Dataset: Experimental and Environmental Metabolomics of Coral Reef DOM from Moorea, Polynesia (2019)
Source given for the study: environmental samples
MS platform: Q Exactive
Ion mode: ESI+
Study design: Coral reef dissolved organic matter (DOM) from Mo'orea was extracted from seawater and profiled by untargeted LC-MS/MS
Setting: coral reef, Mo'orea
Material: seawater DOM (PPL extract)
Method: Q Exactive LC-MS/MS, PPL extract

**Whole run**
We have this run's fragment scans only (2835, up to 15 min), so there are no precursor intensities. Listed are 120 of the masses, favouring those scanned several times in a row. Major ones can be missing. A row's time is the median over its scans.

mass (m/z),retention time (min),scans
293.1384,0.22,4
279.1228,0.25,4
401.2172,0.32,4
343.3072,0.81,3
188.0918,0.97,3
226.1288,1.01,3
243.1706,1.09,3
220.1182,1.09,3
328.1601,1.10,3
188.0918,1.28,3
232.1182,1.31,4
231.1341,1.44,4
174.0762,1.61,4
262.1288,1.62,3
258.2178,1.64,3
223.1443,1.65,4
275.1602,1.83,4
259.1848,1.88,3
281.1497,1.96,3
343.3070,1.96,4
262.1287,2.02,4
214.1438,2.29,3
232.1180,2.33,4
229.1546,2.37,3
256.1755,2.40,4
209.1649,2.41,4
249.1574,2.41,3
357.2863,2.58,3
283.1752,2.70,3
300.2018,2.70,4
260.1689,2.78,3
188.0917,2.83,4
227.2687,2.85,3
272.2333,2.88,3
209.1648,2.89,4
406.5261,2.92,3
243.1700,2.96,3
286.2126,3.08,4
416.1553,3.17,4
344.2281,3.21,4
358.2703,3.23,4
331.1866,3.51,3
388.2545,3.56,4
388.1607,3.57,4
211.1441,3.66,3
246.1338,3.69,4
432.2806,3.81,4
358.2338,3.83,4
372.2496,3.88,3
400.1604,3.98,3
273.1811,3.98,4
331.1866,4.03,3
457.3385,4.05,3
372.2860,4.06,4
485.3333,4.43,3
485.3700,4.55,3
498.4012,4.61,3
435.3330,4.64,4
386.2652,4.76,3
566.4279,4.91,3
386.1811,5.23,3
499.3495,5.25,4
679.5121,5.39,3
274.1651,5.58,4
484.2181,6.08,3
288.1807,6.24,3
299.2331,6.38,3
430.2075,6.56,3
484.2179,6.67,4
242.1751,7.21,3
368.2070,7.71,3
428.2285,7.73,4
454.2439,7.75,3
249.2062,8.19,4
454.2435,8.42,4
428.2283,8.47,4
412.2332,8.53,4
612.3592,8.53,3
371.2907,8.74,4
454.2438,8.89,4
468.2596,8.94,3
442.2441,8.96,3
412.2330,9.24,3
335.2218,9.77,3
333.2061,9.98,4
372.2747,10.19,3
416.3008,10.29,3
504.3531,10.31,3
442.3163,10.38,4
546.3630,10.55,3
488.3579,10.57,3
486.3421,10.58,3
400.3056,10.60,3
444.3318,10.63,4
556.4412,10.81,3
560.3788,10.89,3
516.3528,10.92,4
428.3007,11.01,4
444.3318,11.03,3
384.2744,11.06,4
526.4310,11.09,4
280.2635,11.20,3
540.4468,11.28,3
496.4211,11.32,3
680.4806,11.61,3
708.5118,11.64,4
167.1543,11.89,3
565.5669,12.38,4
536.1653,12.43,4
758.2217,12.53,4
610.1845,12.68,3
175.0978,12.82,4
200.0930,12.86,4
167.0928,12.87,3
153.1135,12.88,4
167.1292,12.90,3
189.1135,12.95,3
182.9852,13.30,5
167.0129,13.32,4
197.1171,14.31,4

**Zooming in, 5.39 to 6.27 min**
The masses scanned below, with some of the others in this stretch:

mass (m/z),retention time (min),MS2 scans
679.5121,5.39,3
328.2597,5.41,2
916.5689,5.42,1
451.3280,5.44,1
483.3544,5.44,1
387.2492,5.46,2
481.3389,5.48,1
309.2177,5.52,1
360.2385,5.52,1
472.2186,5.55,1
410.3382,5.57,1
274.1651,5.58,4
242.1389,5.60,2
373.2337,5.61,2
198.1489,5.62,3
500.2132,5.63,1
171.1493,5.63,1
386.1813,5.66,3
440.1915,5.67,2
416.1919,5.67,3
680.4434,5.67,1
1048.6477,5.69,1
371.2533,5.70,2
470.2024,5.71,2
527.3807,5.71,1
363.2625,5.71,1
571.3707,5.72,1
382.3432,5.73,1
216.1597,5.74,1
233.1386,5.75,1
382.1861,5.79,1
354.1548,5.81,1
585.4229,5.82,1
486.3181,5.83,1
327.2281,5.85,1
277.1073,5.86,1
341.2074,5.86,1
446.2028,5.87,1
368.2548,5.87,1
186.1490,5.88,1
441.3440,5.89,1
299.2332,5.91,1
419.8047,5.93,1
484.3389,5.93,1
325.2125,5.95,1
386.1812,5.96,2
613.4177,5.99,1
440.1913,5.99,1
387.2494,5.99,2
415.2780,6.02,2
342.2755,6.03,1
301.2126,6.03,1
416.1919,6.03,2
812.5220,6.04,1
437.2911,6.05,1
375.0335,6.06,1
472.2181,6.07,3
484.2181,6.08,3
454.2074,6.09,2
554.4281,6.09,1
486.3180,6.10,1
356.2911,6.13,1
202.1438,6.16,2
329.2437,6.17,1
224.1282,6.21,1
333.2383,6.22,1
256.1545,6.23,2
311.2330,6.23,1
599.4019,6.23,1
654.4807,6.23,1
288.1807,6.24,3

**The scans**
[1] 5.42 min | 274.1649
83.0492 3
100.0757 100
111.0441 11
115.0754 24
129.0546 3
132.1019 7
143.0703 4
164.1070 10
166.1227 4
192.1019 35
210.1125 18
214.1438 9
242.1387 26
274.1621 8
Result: Likely formula C13H23NO5 ([M+H]+, ion C13H24NO5+). Estimated probability 0.99.
Fragment ions: 100.0757 C5H10NO+; 111.0441 C6H7O2+; 115.0754 C6H11O2+; 132.1019 C6H14NO2+; 164.1070 C10H14NO+; 192.1019 C11H14NO2+; 210.1125 C11H16NO3+; 214.1438 C11H20NO3+ (loss of C2H4O2); 242.1387 C12H20NO4+ (loss of CH4O); 274.1621 C13H24NO5+ precursor

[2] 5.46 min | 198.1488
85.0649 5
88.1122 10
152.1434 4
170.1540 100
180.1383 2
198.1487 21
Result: Composition C11H20NO2+; not identified further. Estimated probability 1.00.
Fragment ions: 85.0649 C5H9O+; 88.1122 C5H14N+; 170.1540 C10H20NO+ (loss of CO); 198.1487 C11H20NO2+ precursor

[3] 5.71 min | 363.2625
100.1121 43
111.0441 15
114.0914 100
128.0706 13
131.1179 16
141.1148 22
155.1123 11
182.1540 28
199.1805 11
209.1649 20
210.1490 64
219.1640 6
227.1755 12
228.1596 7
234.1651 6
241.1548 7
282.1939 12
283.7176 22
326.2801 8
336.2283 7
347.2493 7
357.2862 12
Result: Fragments with one fitting formula: 131.1179 C6H15N2O+, 128.0706 C6H10NO2+, 114.0914 C6H12NO+, 111.0441 C6H7O2+, 100.1121 C6H14N+.

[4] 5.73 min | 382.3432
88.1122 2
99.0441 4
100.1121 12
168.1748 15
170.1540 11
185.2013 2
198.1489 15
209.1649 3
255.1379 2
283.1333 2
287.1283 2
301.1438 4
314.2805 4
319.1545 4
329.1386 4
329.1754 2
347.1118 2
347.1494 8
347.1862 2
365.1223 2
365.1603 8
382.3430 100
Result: Tentative composition C22H44N3O2+. This scan alone may not settle the call. Estimated probability 0.86.
Fragment ions: 88.1122 C5H14N+; 99.0441 C5H7O2+; 100.1121 C6H14N+; 168.1748 C11H22N+; 170.1540 C10H20NO+; 185.2013 C11H25N2+; 198.1489 C11H20NO2+; 209.1649 C12H21N2O+; 314.2805 C17H36N3O2+ (loss of C5H8); 382.3430 C22H44N3O2+ precursor

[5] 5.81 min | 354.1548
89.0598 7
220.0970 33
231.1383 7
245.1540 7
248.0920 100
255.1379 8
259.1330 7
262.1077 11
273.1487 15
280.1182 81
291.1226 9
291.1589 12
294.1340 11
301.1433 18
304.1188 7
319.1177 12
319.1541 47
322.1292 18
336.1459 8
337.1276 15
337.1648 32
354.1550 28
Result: Composition C17H24NO7+; not identified further. Estimated probability 0.95.
Fragment ions: 89.0598 C4H9O2+; 220.0970 C12H14NO3+; 231.1383 C15H19O2+; 245.1540 C16H21O2+; 248.0920 C13H14NO4+; 259.1330 C16H19O3+ (loss of CH5NO4); 262.1077 C14H16NO4+ (loss of C3H8O3); 280.1182 C14H18NO5+ (loss of C3H6O2); 291.1226 C16H19O5+ (loss of CH5NO2); 294.1340 C15H20NO5+ (loss of C2H4O2); 304.1188 C16H18NO5+; 319.1177 C17H19O6+ (loss of H2O + NH3); 322.1292 C16H20NO6+ (loss of CH4O); 337.1276 C17H21O7+ (loss of NH3); 354.1550 C17H24NO7+ precursor

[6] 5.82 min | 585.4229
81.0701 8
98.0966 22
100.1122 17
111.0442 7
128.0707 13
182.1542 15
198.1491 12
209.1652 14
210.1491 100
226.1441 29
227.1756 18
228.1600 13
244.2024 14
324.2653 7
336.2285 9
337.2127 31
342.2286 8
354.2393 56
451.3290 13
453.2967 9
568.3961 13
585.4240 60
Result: Likely formula C30H56N4O7 ([M+H]+, ion C30H57N4O7+). Estimated probability 0.84.
Fragment ions: 81.0701 C6H9+; 98.0966 C6H12N+; 100.1122 C6H14N+; 111.0442 C6H7O2+; 128.0707 C6H10NO2+; 182.1542 C11H20NO+; 198.1491 C11H20NO2+; 209.1652 C12H21N2O+; 210.1491 C12H20NO2+; 226.1441 C12H20NO3+; 227.1756 C12H23N2O2+; 228.1600 C12H22NO3+; 244.2024 C12H26N3O2+; 324.2653 C18H34N3O2+; 336.2285 C18H30N3O3+; 337.2127 C18H29N2O4+; 342.2286 C18H32NO5+; 354.2393 C18H32N3O4+; 451.3290 C24H43N4O4+; 453.2967 C24H41N2O6+; 568.3961 C30H54N3O7+ (loss of NH3); 585.4240 C30H57N4O7+ precursor

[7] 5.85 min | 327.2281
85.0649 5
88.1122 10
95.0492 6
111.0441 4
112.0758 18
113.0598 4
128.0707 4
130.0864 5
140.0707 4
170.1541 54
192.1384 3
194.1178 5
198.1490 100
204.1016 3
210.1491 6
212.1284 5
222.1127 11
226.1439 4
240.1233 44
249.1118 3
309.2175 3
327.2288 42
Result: Composition C17H31N2O4+; not identified further. Estimated probability 0.99.
Fragment ions: 85.0649 C5H9O+; 88.1122 C5H14N+; 95.0492 C6H7O+; 111.0441 C6H7O2+; 112.0758 C6H10NO+; 130.0864 C6H12NO2+; 170.1541 C10H20NO+; 194.1178 C11H16NO2+; 198.1490 C11H20NO2+; 210.1491 C12H20NO2+; 212.1284 C11H18NO3+; 240.1233 C12H18NO4+ (loss of C5H13N); 327.2288 C17H31N2O4+ precursor

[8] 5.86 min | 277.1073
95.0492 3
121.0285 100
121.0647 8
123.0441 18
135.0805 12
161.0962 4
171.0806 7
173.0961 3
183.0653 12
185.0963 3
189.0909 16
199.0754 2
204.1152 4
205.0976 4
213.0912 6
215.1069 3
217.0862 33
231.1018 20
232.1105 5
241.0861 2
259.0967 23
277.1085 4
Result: Composition C15H17O5+; not identified further. Estimated probability 1.00.
Fragment ions: 121.0285 C7H5O2+; 121.0647 C8H9O+; 123.0441 C7H7O2+; 135.0805 C9H11O+; 161.0962 C11H13O+; 171.0806 C12H11O+; 183.0653 C9H11O4+ (loss of C6H6O); 189.0909 C12H13O2+ (loss of C3H4O3); 213.0912 C14H13O2+ (loss of CH2O2 + H2O); 217.0862 C13H13O3+ (loss of C2H4O2); 231.1018 C14H15O3+ (loss of CH2O2); 259.0967 C15H15O4+ (loss of H2O); 277.1085 C15H17O5+ precursor

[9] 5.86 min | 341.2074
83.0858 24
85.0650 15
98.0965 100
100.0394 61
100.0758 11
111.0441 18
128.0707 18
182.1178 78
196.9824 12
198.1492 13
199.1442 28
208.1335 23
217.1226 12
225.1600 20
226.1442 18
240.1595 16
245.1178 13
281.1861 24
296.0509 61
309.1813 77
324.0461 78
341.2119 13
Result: Composition C17H29N2O5+; not identified further. Estimated probability 0.97.
Fragment ions: 83.0858 C6H11+; 85.0650 C5H9O+; 98.0965 C6H12N+; 100.0394 C4H6NO2+; 100.0758 C5H10NO+; 111.0441 C6H7O2+; 128.0707 C6H10NO2+; 182.1178 C10H16NO2+; 198.1492 C11H20NO2+; 199.1442 C10H19N2O2+; 208.1335 C12H18NO2+; 217.1226 C14H17O2+; 225.1600 C12H21N2O2+; 226.1442 C12H20NO3+; 240.1595 C13H22NO3+; 245.1178 C15H17O3+; 281.1861 C15H25N2O3+ (loss of C2H4O2); 309.1813 C16H25N2O4+ (loss of CH4O)

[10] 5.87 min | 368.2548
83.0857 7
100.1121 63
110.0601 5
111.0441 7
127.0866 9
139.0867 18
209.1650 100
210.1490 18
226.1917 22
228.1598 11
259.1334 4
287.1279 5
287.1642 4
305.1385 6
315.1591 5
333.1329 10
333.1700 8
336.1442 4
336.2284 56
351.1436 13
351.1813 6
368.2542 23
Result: Tentative composition C19H34N3O4+. Estimated probability 0.81.
Fragment ions: 83.0857 C6H11+; 100.1121 C6H14N+; 110.0601 C6H8NO+; 111.0441 C6H7O2+; 127.0866 C6H11N2O+; 139.0867 C7H11N2O+; 209.1650 C12H21N2O+; 210.1490 C12H20NO2+; 226.1917 C12H24N3O+; 228.1598 C12H22NO3+; 336.2284 C18H30N3O3+ (loss of CH4O); 368.2542 C19H34N3O4+ precursor

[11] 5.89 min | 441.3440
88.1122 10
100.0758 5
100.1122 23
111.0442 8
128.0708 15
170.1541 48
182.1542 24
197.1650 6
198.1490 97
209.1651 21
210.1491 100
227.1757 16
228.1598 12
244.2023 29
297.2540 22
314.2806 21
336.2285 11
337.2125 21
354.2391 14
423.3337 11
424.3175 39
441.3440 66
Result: Likely formula C23H44N4O4 ([M+H]+, ion C23H45N4O4+). Estimated probability 0.98.
Fragment ions: 88.1122 C5H14N+; 100.0758 C5H10NO+; 100.1122 C6H14N+; 111.0442 C6H7O2+; 128.0708 C6H10NO2+; 170.1541 C10H20NO+; 182.1542 C11H20NO+; 197.1650 C11H21N2O+; 198.1490 C11H20NO2+; 209.1651 C12H21N2O+; 210.1491 C12H20NO2+; 227.1757 C12H23N2O2+; 228.1598 C12H22NO3+; 244.2023 C12H26N3O2+; 297.2540 C17H33N2O2+; 314.2806 C17H36N3O2+; 336.2285 C20H32O4+•; 354.2391 C18H32N3O4+ (loss of C5H13N); 423.3337 C23H43N4O3+ (loss of H2O); 424.3175 C23H42N3O4+ (loss of NH3); 441.3440 C23H45N4O4+ precursor

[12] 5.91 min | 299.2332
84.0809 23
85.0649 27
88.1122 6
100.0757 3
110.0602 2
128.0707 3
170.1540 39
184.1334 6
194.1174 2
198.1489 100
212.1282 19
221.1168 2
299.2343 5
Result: Likely formula C16H30N2O3 ([M+H]+, ion C16H31N2O3+). Estimated probability 0.92.
Fragment ions: 84.0809 C5H10N+; 85.0649 C5H9O+; 88.1122 C5H14N+; 170.1540 C10H20NO+; 184.1334 C10H18NO2+; 198.1489 C11H20NO2+; 212.1282 C11H18NO3+ (loss of C5H13N); 299.2343 C16H31N2O3+ precursor

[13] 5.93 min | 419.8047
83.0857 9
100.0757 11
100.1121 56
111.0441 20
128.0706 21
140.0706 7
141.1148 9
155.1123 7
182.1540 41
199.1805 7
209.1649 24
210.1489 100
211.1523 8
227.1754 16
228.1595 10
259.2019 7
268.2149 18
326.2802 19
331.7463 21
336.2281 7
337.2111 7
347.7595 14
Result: Fragments with one fitting formula: 140.0706 C7H10NO2+, 128.0706 C6H10NO2+, 111.0441 C6H7O2+, 100.1121 C6H14N+, 100.0757 C5H10NO+, 83.0857 C6H11+.

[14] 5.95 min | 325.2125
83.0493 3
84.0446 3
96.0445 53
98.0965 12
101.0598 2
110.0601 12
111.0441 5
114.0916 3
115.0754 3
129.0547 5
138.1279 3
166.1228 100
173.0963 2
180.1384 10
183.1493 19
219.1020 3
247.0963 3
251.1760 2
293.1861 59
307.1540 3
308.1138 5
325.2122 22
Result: Likely formula C17H28N2O4 ([M+H]+, ion C17H29N2O4+). Estimated probability 0.78.
Fragment ions: 96.0445 C5H6NO+; 98.0965 C6H12N+; 110.0601 C6H8NO+; 111.0441 C6H7O2+; 129.0547 C6H9O3+; 166.1228 C10H16NO+; 180.1384 C11H18NO+; 183.1493 C10H19N2O+; 293.1861 C16H25N2O3+ (loss of CH4O); 325.2122 C17H29N2O4+ precursor

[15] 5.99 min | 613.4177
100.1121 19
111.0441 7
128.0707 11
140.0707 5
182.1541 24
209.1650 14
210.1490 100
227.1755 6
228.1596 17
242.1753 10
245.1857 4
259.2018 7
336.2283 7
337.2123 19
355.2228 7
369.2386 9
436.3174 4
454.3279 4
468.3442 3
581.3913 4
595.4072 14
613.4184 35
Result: Likely formula C31H56N4O8 ([M+H]+, ion C31H57N4O8+). Estimated probability 0.91. Likely class: Fatty Acyls.
Fragment ions: 100.1121 C6H14N+; 111.0441 C6H7O2+; 128.0707 C6H10NO2+; 140.0707 C7H10NO2+; 182.1541 C11H20NO+; 209.1650 C12H21N2O+; 210.1490 C12H20NO2+; 227.1755 C12H23N2O2+; 228.1596 C12H22NO3+; 242.1753 C13H24NO3+; 245.1857 C12H25N2O3+; 259.2018 C13H27N2O3+; 336.2283 C18H30N3O3+; 337.2123 C18H29N2O4+; 355.2228 C18H31N2O5+; 369.2386 C19H33N2O5+; 595.4072 C31H55N4O7+ (loss of H2O); 613.4184 C31H57N4O8+ precursor

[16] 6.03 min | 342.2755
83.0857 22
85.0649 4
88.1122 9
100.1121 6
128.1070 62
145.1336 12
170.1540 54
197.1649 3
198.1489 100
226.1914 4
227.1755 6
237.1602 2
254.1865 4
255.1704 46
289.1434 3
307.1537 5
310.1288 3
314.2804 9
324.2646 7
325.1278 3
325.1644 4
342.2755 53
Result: Likely formula C18H35N3O3 ([M+H]+, ion C18H36N3O3+). Estimated probability 0.89.
Fragment ions: 83.0857 C6H11+; 85.0649 C5H9O+; 88.1122 C5H14N+; 100.1121 C6H14N+; 128.1070 C7H14NO+; 145.1336 C7H17N2O+; 170.1540 C10H20NO+; 198.1489 C11H20NO2+; 227.1755 C12H23N2O2+; 255.1704 C13H23N2O3+ (loss of C5H13N); 314.2804 C17H36N3O2+ (loss of CO); 324.2646 C18H34N3O2+ (loss of H2O); 342.2755 C18H36N3O3+ precursor

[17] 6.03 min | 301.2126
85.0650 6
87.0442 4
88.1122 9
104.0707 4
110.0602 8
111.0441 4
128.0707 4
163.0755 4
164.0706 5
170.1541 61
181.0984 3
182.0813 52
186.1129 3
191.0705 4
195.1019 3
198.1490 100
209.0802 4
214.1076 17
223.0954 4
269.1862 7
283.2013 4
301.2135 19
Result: Likely formula C15H28N2O4 ([M+H]+, ion C15H29N2O4+). Estimated probability 0.98.
Fragment ions: 85.0650 C5H9O+; 87.0442 C4H7O2+; 88.1122 C5H14N+; 104.0707 C4H10NO2+; 110.0602 C6H8NO+; 111.0441 C6H7O2+; 128.0707 C6H10NO2+; 163.0755 C10H11O2+; 164.0706 C9H10NO2+; 170.1541 C10H20NO+; 198.1490 C11H20NO2+; 214.1076 C10H16NO4+ (loss of C5H13N); 269.1862 C14H25N2O3+ (loss of CH4O); 301.2135 C15H29N2O4+ precursor

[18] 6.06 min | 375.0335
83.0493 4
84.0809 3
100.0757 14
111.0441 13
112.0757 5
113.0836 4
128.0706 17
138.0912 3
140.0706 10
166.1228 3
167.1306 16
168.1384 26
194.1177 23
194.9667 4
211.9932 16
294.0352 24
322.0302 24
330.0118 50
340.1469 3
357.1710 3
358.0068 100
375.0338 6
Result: Precursor loses NH3 to 358.0068, CH3NO to 330.0118. Tentative formulas, best first: C15H17Cl2N2O3S+ 0.60. The first would be C15H16Cl2N2O3S as [M+H]+. Under C15H17Cl2N2O3S+: fragments: 358.0068 C15H14Cl2NO3S+, 330.0118 C14H14Cl2NO2S+, 294.0352 C14H13ClNO2S+, 211.9932 C9H7ClNOS+, 194.1177 C11H16NO2+, 140.0706 C7H10NO2+, 128.0706 C6H10NO2+, 112.0757 C6H10NO+, 111.0441 C6H7O2+, 100.0757 C5H10NO+.

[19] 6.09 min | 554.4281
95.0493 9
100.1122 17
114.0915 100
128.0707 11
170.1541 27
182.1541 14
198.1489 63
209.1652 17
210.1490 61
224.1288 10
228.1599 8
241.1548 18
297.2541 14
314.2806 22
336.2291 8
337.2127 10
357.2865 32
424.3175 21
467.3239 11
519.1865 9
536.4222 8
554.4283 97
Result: Likely formula C29H55N5O5 ([M+H]+, ion C29H56N5O5+). Estimated probability 0.98.
Fragment ions: 95.0493 C6H7O+; 100.1122 C6H14N+; 114.0915 C6H12NO+; 128.0707 C6H10NO2+; 170.1541 C10H20NO+; 182.1541 C11H20NO+; 198.1489 C11H20NO2+; 209.1652 C12H21N2O+; 210.1490 C12H20NO2+; 224.1288 C12H18NO3+; 228.1599 C12H22NO3+; 241.1548 C12H21N2O3+; 297.2541 C17H33N2O2+; 314.2806 C17H36N3O2+; 336.2291 C18H30N3O3+; 337.2127 C18H29N2O4+; 357.2865 C18H37N4O3+; 424.3175 C23H42N3O4+; 467.3239 C24H43N4O5+ (loss of C5H13N); 554.4283 C29H56N5O5+ precursor

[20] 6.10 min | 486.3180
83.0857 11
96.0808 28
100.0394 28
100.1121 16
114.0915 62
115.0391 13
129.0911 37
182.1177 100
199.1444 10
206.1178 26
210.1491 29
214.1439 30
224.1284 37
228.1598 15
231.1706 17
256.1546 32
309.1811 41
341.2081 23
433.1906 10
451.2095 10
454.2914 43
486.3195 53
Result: Precursor loses CH4O to 454.2914. Tentative formulas, best first: C24H44N3O7+ 0.60. The first would be C24H43N3O7 as [M+H]+. Under C24H44N3O7+: assigned ions: 454.2914 C23H40N3O6+, 341.2081 C17H29N2O5+, 309.1811 C16H25N2O4+, 256.1546 C13H22NO4+, 231.1706 C11H23N2O3+, 228.1598 C12H22NO3+, 224.1284 C12H18NO3+, 214.1439 C11H20NO3+, 210.1491 C12H20NO2+, 206.1178 C12H16NO2+, 199.1444 C10H19N2O2+, 182.1177 C10H16NO2+, 129.0911 C7H13O2+, 115.0391 C5H7O3+, 114.0915 C6H12NO+, 100.1121 C6H14N+, 100.0394 C4H6NO2+, 96.0808 C6H10N+, 83.0857 C6H11+.

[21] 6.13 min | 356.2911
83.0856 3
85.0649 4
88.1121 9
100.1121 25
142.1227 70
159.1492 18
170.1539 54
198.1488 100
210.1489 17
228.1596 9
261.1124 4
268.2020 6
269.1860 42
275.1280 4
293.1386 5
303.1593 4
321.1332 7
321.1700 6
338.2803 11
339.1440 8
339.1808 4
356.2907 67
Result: Likely formula C19H37N3O3 ([M+H]+, ion C19H38N3O3+). Estimated probability 0.86.
Fragment ions: 85.0649 C5H9O+; 88.1121 C5H14N+; 100.1121 C6H14N+; 142.1227 C8H16NO+; 159.1492 C8H19N2O+; 170.1539 C10H20NO+; 198.1488 C11H20NO2+; 210.1489 C12H20NO2+; 228.1596 C12H22NO3+; 268.2020 C14H26N3O2+ (loss of C5H12O); 269.1860 C14H25N2O3+ (loss of C5H13N); 338.2803 C19H36N3O2+ (loss of H2O); 356.2907 C19H38N3O3+ precursor

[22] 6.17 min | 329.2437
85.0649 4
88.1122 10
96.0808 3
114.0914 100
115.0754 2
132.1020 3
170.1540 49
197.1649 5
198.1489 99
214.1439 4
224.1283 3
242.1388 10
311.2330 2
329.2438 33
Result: Likely formula C17H32N2O4 ([M+H]+, ion C17H33N2O4+). Estimated probability 1.00.
Fragment ions: 88.1122 C5H14N+; 114.0914 C6H12NO+; 170.1540 C10H20NO+; 197.1649 C11H21N2O+; 198.1489 C11H20NO2+; 214.1439 C11H20NO3+; 242.1388 C12H20NO4+ (loss of C5H13N); 329.2438 C17H33N2O4+ precursor
Chance of each structure for C17H32N2O4 [M+H]+: CCCCCNC(=O)CCCCC(=O)NCCCCCC(=O)O (in silico), p=21%; none of these, p=79%

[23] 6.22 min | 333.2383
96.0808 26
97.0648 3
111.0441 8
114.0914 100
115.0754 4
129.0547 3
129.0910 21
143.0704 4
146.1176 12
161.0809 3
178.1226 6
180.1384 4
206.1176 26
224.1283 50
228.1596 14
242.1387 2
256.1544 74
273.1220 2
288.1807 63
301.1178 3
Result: Likely formula C16H29NO5 ([M+NH4]+, ion C16H33N2O5+). Estimated probability 0.76.
Fragment ions: 96.0808 C6H10N+; 111.0441 C6H7O2+; 114.0914 C6H12NO+; 129.0910 C7H13O2+; 146.1176 C7H16NO2+; 178.1226 C11H16NO+; 180.1384 C11H18NO+; 228.1596 C12H22NO3+; 256.1544 C13H22NO4+; 288.1807 C14H26NO5+ (loss of C2H7N)

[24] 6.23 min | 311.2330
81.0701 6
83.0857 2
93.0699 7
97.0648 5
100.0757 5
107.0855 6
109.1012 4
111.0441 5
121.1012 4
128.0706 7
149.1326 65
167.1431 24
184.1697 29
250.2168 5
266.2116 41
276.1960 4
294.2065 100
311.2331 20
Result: Tentative composition C17H31N2O3+. Estimated probability 0.82.
Fragment ions: 81.0701 C6H9+; 93.0699 C7H9+; 97.0648 C6H9O+; 100.0757 C5H10NO+; 107.0855 C8H11+; 109.1012 C8H13+; 111.0441 C6H7O2+; 121.1012 C9H13+; 128.0706 C6H10NO2+; 149.1326 C11H17+; 167.1431 C11H19O+; 184.1697 C11H22NO+; 250.2168 C16H28NO+ (loss of CH3NO2); 266.2116 C16H28NO2+ (loss of CH3NO); 276.1960 C17H26NO2+ (loss of H2O + NH3); 294.2065 C17H28NO3+ (loss of NH3); 311.2331 C17H31N2O3+ precursor

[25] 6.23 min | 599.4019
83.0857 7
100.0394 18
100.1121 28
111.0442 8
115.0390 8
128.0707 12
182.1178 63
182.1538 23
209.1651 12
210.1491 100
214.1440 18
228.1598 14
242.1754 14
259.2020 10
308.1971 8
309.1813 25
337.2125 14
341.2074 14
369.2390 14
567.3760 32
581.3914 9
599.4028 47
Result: Tentative composition C30H55N4O8+. Estimated probability 0.57.
Fragment ions: 83.0857 C6H11+; 100.0394 C4H6NO2+; 100.1121 C6H14N+; 111.0442 C6H7O2+; 115.0390 C5H7O3+; 128.0707 C6H10NO2+; 182.1178 C10H16NO2+; 182.1538 C11H20NO+; 209.1651 C12H21N2O+; 210.1491 C12H20NO2+; 214.1440 C11H20NO3+; 228.1598 C12H22NO3+; 242.1754 C13H24NO3+; 259.2020 C13H27N2O3+; 308.1971 C16H26N3O3+; 309.1813 C16H25N2O4+; 337.2125 C18H29N2O4+; 341.2074 C17H29N2O5+; 369.2390 C19H33N2O5+; 567.3760 C29H51N4O7+ (loss of CH4O); 581.3914 C30H53N4O7+ (loss of H2O); 599.4028 C30H55N4O8+ precursor

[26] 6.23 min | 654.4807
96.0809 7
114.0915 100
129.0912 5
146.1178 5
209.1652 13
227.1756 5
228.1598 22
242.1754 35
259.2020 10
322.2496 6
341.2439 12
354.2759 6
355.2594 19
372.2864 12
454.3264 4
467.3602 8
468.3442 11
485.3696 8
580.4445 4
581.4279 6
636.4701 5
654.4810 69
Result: Fragments with one fitting formula: 129.0912 C7H13O2+, 114.0915 C6H12NO+, 96.0809 C6H10N+.

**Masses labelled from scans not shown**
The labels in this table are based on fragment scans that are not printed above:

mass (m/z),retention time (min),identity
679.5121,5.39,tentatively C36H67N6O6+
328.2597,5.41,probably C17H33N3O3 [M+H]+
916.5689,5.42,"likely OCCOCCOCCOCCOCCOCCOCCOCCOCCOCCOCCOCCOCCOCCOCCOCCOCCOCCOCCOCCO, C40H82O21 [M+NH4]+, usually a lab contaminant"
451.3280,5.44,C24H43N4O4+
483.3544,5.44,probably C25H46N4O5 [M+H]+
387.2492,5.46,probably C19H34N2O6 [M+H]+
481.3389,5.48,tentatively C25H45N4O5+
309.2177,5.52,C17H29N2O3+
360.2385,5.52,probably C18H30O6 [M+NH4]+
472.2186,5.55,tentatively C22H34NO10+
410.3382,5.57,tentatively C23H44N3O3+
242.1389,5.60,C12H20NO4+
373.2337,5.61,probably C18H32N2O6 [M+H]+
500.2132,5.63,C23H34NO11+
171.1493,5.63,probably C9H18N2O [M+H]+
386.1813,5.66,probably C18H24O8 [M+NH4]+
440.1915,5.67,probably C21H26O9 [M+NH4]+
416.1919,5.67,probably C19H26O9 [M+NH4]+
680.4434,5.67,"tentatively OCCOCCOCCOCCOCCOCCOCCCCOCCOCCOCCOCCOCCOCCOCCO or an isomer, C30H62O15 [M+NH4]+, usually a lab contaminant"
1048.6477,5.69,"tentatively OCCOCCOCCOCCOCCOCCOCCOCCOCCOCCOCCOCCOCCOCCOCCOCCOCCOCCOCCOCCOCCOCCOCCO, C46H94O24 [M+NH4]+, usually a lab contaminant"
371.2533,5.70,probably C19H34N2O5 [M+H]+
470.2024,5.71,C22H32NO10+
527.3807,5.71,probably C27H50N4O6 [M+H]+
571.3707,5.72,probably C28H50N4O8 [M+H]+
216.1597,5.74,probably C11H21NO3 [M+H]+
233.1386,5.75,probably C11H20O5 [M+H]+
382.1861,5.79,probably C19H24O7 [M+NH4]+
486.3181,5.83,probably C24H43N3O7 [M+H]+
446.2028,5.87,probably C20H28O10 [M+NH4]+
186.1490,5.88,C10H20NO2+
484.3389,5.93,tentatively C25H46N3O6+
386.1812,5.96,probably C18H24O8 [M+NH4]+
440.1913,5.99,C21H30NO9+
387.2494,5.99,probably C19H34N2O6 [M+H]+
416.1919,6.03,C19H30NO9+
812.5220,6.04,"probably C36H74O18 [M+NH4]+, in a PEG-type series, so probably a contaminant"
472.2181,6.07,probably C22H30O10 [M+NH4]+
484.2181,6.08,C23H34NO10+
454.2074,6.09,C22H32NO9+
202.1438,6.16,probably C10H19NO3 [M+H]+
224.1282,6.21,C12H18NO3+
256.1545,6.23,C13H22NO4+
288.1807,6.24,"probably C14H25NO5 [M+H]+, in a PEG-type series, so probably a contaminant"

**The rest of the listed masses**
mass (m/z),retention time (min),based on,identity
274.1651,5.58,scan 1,probably C13H23NO5 [M+H]+
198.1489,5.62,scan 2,C11H20NO2+
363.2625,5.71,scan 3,unlabelled
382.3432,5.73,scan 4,tentatively C22H44N3O2+
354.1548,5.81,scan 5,C17H24NO7+
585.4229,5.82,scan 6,probably C30H56N4O7 [M+H]+
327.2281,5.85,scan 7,C17H31N2O4+
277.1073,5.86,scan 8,C15H17O5+
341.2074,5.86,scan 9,C17H29N2O5+
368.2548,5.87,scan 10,tentatively C19H34N3O4+
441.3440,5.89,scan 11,probably C23H44N4O4 [M+H]+
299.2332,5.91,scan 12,probably C16H30N2O3 [M+H]+
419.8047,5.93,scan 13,unlabelled
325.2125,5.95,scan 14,probably C17H28N2O4 [M+H]+
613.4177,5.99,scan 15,probably C31H56N4O8 [M+H]+
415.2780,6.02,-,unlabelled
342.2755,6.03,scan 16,probably C18H35N3O3 [M+H]+
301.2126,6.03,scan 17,probably C15H28N2O4 [M+H]+
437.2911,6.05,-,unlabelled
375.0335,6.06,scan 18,unlabelled
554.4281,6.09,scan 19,probably C29H55N5O5 [M+H]+
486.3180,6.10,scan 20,unlabelled
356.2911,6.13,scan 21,probably C19H37N3O3 [M+H]+
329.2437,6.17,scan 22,probably C17H32N2O4 [M+H]+
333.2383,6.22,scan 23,probably C16H29NO5 [M+NH4]+
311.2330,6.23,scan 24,tentatively C17H31N2O3+
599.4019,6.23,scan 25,tentatively C30H55N4O8+
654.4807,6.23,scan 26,unlabelled